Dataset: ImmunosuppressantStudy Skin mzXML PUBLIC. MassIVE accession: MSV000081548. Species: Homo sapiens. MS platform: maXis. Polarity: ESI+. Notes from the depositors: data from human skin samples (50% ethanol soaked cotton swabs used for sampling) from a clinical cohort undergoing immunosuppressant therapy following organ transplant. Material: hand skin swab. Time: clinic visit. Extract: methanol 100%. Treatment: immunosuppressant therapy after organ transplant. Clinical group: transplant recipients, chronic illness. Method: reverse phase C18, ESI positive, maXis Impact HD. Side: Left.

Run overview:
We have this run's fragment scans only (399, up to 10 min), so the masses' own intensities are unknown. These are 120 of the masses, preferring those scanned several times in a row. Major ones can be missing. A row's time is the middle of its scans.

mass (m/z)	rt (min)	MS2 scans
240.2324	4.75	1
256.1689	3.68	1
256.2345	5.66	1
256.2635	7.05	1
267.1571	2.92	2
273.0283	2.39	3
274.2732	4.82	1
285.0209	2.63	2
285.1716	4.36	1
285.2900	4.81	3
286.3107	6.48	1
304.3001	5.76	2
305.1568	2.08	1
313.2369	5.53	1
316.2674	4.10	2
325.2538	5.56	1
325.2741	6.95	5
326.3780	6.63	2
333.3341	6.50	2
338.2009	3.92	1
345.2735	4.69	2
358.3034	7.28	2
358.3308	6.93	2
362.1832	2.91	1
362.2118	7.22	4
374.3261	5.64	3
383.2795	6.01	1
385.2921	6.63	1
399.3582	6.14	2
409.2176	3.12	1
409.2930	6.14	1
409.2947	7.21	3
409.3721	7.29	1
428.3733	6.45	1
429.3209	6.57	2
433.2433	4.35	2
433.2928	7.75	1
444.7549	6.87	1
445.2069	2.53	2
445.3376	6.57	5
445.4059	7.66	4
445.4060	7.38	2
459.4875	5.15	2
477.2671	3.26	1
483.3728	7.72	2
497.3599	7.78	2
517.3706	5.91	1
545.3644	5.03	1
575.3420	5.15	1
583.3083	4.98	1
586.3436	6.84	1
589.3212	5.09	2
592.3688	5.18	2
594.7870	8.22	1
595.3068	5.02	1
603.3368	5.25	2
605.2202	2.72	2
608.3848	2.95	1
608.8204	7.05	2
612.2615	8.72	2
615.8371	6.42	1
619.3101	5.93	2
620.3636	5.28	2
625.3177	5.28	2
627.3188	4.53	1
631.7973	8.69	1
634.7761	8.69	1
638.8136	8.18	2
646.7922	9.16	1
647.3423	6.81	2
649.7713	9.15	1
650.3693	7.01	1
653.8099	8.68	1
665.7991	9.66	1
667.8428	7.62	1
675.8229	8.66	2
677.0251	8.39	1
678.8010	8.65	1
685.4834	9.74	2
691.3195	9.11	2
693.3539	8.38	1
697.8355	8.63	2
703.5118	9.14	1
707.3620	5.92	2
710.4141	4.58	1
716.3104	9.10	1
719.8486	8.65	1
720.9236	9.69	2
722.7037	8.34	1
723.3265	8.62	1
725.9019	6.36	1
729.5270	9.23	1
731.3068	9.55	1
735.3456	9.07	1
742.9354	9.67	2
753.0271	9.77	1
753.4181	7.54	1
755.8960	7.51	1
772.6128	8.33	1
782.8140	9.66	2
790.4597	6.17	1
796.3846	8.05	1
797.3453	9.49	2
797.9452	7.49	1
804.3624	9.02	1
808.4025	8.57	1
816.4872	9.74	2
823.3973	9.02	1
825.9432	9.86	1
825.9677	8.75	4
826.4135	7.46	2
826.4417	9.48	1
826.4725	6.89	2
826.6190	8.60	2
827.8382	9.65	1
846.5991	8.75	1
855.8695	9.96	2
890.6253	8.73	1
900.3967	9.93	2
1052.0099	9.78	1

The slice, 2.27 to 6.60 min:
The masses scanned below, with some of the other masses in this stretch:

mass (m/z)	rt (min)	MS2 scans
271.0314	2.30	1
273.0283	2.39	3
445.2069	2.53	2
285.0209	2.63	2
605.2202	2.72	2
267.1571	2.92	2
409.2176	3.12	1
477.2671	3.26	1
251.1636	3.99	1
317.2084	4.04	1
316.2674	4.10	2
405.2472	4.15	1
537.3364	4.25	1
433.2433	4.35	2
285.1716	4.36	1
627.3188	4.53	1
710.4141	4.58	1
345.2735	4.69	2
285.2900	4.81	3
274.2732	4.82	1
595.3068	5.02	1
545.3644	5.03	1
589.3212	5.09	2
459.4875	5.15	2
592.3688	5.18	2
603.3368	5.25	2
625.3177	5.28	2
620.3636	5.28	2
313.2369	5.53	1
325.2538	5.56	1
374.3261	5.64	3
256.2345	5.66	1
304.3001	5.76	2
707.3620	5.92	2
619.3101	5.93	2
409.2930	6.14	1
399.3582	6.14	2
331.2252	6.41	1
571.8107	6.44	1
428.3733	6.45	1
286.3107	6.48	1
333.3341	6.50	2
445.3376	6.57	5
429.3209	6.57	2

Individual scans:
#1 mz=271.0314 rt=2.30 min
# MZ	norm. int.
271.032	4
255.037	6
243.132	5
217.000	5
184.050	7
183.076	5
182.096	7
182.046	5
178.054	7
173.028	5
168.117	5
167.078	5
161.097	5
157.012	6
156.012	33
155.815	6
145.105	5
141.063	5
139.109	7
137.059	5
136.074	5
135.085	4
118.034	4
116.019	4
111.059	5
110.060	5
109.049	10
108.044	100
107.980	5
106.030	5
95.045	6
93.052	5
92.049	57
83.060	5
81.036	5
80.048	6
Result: [M+H]+ of C9H10N4O2S2, probably sulfamethizole, Cc1nnc(NS(=O)(=O)c2ccc(N)cc2)s1. (p = 0.89).
Ranked candidates for C9H10N4O2S2 [M+H]+: 0.89 sulfamethizole, Cc1nnc(NS(=O)(=O)c2ccc(N)cc2)s1; 0.11 not listed
Fragment ions: 83.060 C4H7N2+; 92.049 C6H6N+ (piece *c1ccc(N)cc1); 106.030 C6H4NO+; 108.044 C6H6NO+; 110.060 C6H8NO+; 156.012 C6H6NO2S+ (piece *S(=O)(=O)c1ccc(N)cc1); 271.032 precursor

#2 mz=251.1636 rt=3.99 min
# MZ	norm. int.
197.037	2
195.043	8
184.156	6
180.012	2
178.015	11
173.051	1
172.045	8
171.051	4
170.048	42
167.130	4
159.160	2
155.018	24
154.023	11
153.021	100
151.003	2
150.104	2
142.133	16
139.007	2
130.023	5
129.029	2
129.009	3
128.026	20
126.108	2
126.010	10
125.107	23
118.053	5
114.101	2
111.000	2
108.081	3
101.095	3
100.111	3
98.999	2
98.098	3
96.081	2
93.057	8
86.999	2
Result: Fragments with one fitting formula: 142.133 C7H16N3+. Formula: undetermined. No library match.

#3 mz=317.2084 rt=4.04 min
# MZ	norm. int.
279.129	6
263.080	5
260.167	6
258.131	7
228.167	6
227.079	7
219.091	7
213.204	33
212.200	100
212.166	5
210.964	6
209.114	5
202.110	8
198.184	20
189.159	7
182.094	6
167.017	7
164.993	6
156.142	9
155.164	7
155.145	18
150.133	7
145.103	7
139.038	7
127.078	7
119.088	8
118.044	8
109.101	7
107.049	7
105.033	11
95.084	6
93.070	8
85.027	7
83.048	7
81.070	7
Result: Fragments with one fitting formula: 109.101 C8H13+, 93.070 C7H9+, 81.070 C6H9+. Formula: undetermined. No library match.

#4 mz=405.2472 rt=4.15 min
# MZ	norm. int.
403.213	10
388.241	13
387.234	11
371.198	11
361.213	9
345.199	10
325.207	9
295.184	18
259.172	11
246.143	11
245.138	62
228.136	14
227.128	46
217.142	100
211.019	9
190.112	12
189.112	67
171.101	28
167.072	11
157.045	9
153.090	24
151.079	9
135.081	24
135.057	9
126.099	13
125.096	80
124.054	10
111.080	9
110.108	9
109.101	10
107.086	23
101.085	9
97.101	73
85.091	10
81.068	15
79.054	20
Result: Ion formula probably C20H37O8+.
Fragment ions: 79.054 C6H7+; 97.101 C7H13+; 107.086 C8H11+; 109.101 C8H13+; 111.080 C7H11O+; 125.096 C8H13O+; 135.081 C9H11O+; 171.101 C9H15O3+; 189.112 C9H17O4+; 217.142 C11H21O4+; 227.128 C12H19O4+; 245.138 C12H21O5+

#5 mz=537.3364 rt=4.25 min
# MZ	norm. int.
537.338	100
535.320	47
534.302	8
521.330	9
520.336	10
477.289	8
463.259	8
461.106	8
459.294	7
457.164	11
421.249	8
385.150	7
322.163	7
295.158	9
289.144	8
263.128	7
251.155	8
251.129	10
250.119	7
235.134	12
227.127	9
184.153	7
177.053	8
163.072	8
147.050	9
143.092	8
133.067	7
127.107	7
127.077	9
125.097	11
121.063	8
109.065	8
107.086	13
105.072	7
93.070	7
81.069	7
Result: Fragments with one fitting formula: 143.092 C5H11N4O+, 125.097 C8H13O+, 109.065 C7H9O+, 107.086 C8H11+, 93.070 C7H9+. Formula: undetermined. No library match.

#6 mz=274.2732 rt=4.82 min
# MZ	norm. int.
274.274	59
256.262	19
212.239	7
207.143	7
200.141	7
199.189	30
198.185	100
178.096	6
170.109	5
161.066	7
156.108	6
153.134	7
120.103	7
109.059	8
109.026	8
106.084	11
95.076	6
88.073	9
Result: Losses from the precursor: H2O to 256.262. Fragments with one fitting formula: 120.103 C5H14NO2+. Formula: undetermined. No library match.

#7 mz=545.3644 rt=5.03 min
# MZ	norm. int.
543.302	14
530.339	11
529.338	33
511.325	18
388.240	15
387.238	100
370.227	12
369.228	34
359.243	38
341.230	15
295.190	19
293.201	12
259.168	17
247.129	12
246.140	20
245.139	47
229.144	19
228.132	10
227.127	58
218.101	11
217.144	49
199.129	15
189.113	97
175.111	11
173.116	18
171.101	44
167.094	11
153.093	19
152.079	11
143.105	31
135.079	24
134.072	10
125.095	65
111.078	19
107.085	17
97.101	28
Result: Fragments with one fitting formula: 107.085 C8H11+, 97.101 C7H13+. Formula: undetermined. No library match.

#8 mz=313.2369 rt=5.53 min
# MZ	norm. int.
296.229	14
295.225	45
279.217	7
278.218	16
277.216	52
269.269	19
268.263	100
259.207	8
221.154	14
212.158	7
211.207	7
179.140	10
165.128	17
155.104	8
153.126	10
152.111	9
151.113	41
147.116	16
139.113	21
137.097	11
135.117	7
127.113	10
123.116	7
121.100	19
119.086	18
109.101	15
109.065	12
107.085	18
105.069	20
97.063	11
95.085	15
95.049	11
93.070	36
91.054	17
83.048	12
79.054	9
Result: Ion formula C18H33O4+; adduct and structure open.

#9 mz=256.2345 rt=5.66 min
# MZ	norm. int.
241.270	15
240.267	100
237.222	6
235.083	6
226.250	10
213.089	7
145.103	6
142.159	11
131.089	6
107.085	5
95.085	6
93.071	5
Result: Formula: undetermined. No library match.

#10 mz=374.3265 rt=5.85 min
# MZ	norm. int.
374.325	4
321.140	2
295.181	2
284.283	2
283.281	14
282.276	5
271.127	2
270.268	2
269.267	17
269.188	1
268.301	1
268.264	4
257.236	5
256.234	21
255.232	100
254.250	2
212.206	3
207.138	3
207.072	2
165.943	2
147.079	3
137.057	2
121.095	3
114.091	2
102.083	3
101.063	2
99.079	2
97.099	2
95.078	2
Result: Ion formula probably C21H44NO4+. A better scan would help confirm this. (p = 0.80).
Fragment ions: 255.232 C16H31O2+; 374.325 precursor

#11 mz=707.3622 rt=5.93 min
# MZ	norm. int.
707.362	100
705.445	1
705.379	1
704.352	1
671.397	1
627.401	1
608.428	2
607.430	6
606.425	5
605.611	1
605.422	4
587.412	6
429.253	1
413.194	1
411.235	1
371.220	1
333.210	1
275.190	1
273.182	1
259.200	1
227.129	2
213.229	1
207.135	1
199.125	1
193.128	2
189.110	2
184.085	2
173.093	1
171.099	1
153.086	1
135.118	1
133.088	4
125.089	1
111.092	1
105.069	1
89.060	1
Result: Fragments with one fitting formula: 135.118 C10H15+, 111.092 C6H11N2+, 105.069 C8H9+, 89.060 C4H9O2+. Often a marker: 89.060 (polyethylene glycol unit); isomers are possible. Formula: undetermined. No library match.

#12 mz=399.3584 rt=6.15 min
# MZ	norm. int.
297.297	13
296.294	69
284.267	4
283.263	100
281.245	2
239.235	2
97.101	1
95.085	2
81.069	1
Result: Likely pendecamaine, CCCCCCCCCCCCCCCC(=O)NCCC[N+](C)(C)CC(=O)[O-] or a close isomer (C23H46N2O3, [M+H]+). (p = 0.82).
Fragment ions: 283.263 C18H35O2+; 296.294 C19H38NO+

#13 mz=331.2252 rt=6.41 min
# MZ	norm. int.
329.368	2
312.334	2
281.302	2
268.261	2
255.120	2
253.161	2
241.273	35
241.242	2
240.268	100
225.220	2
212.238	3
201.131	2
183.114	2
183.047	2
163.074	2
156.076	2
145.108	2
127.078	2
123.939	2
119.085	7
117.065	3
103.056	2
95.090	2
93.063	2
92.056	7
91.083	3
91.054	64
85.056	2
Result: Fragments with one fitting formula: 119.085 C9H11+, 91.054 C7H7+. Often a marker: 91.054 (benzyl or tropylium); isomers are possible. Formula: undetermined. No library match.

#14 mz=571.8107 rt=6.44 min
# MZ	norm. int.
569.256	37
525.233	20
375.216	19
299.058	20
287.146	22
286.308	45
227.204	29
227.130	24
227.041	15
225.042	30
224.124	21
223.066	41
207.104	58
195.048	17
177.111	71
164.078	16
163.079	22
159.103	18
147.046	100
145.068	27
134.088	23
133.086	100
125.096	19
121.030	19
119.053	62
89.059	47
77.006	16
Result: Fragments with one fitting formula: 159.103 C8H15O3+, 125.096 C8H13O+, 89.059 C4H9O2+. Often a marker: 89.059 (polyethylene glycol unit); isomers are possible. Formula: undetermined. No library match.

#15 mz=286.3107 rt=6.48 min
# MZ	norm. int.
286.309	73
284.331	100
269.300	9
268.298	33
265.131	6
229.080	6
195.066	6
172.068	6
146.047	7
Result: Ion formula probably C18H40NO+.

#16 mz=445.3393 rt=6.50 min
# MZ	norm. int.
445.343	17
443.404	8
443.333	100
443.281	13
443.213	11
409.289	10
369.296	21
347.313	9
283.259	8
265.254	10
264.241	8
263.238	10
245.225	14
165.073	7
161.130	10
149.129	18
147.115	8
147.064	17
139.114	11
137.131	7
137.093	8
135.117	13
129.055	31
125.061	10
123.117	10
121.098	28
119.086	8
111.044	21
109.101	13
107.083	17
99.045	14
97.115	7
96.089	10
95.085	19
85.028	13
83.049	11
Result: Fragments with one fitting formula: 135.117 C10H15+, 123.117 C9H15+, 119.086 C9H11+, 109.101 C8H13+, 99.045 C5H7O2+, 95.085 C7H11+, 85.028 C4H5O2+. Formula: undetermined. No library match.

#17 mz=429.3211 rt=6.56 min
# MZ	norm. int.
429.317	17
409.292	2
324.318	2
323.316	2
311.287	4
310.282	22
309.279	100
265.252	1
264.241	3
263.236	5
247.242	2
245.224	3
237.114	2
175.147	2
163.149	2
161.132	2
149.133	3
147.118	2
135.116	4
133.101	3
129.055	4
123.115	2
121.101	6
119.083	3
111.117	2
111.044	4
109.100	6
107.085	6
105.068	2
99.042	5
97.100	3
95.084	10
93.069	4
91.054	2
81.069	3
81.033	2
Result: Fragments with one fitting formula: 121.101 C9H13+. Ranked ion formulas (unconfirmed): C24H45O6+, score 0.48. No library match. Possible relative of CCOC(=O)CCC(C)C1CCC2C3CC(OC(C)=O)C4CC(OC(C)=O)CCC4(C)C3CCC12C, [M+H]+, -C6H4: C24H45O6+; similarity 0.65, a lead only.

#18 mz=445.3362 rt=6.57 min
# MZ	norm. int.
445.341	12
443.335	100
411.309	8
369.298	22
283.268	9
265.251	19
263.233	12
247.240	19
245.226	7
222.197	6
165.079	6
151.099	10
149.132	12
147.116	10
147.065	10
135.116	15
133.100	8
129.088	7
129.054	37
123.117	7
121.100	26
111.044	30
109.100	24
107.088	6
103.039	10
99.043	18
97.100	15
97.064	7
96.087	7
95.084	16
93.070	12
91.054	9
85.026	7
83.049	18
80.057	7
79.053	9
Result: Fragments with one fitting formula: 149.132 C11H17+, 135.116 C10H15+, 123.117 C9H15+, 103.039 C4H7O3+, 93.070 C7H9+, 91.054 C7H7+, 79.053 C6H7+. Formula: undetermined. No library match.

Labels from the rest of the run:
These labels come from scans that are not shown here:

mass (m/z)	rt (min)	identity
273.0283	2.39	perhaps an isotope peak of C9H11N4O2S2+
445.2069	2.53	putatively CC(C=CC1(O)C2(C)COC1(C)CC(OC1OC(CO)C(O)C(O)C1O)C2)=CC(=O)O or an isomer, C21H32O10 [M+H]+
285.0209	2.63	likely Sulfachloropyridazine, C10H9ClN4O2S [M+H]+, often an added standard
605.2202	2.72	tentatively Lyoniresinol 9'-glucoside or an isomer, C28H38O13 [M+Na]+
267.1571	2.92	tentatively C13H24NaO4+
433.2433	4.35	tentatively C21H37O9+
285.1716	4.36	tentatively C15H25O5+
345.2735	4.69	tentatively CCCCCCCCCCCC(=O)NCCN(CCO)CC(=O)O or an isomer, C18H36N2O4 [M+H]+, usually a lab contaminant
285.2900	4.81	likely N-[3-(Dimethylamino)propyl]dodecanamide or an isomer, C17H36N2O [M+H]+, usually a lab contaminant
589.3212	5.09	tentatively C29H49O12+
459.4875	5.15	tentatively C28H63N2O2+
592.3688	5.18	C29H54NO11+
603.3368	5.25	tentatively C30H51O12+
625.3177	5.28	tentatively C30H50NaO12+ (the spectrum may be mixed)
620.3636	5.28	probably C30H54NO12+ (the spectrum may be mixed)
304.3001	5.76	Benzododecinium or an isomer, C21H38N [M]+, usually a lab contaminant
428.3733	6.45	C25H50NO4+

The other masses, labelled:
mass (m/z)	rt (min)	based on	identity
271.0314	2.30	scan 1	likely sulfamethizole, C9H10N4O2S2 [M+H]+, often an added standard
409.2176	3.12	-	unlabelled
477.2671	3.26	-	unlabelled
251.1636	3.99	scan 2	unlabelled
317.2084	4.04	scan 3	unlabelled
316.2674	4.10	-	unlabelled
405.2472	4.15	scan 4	tentatively C20H37O8+
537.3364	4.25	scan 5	unlabelled
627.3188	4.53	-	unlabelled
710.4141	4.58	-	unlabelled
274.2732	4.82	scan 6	unlabelled
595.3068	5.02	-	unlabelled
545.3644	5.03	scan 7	unlabelled
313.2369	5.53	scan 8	probably C18H33O4+
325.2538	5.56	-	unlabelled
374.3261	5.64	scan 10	tentatively C21H44NO4+
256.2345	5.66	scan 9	unlabelled
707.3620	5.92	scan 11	unlabelled
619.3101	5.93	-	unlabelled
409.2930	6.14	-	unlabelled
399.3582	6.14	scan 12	likely pendecamaine or an isomer, C23H46N2O3 [M+H]+, usually a lab contaminant
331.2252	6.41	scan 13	unlabelled
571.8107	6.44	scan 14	unlabelled
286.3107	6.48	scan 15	tentatively C18H40NO+
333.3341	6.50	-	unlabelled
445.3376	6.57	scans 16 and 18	unlabelled
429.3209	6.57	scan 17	unlabelled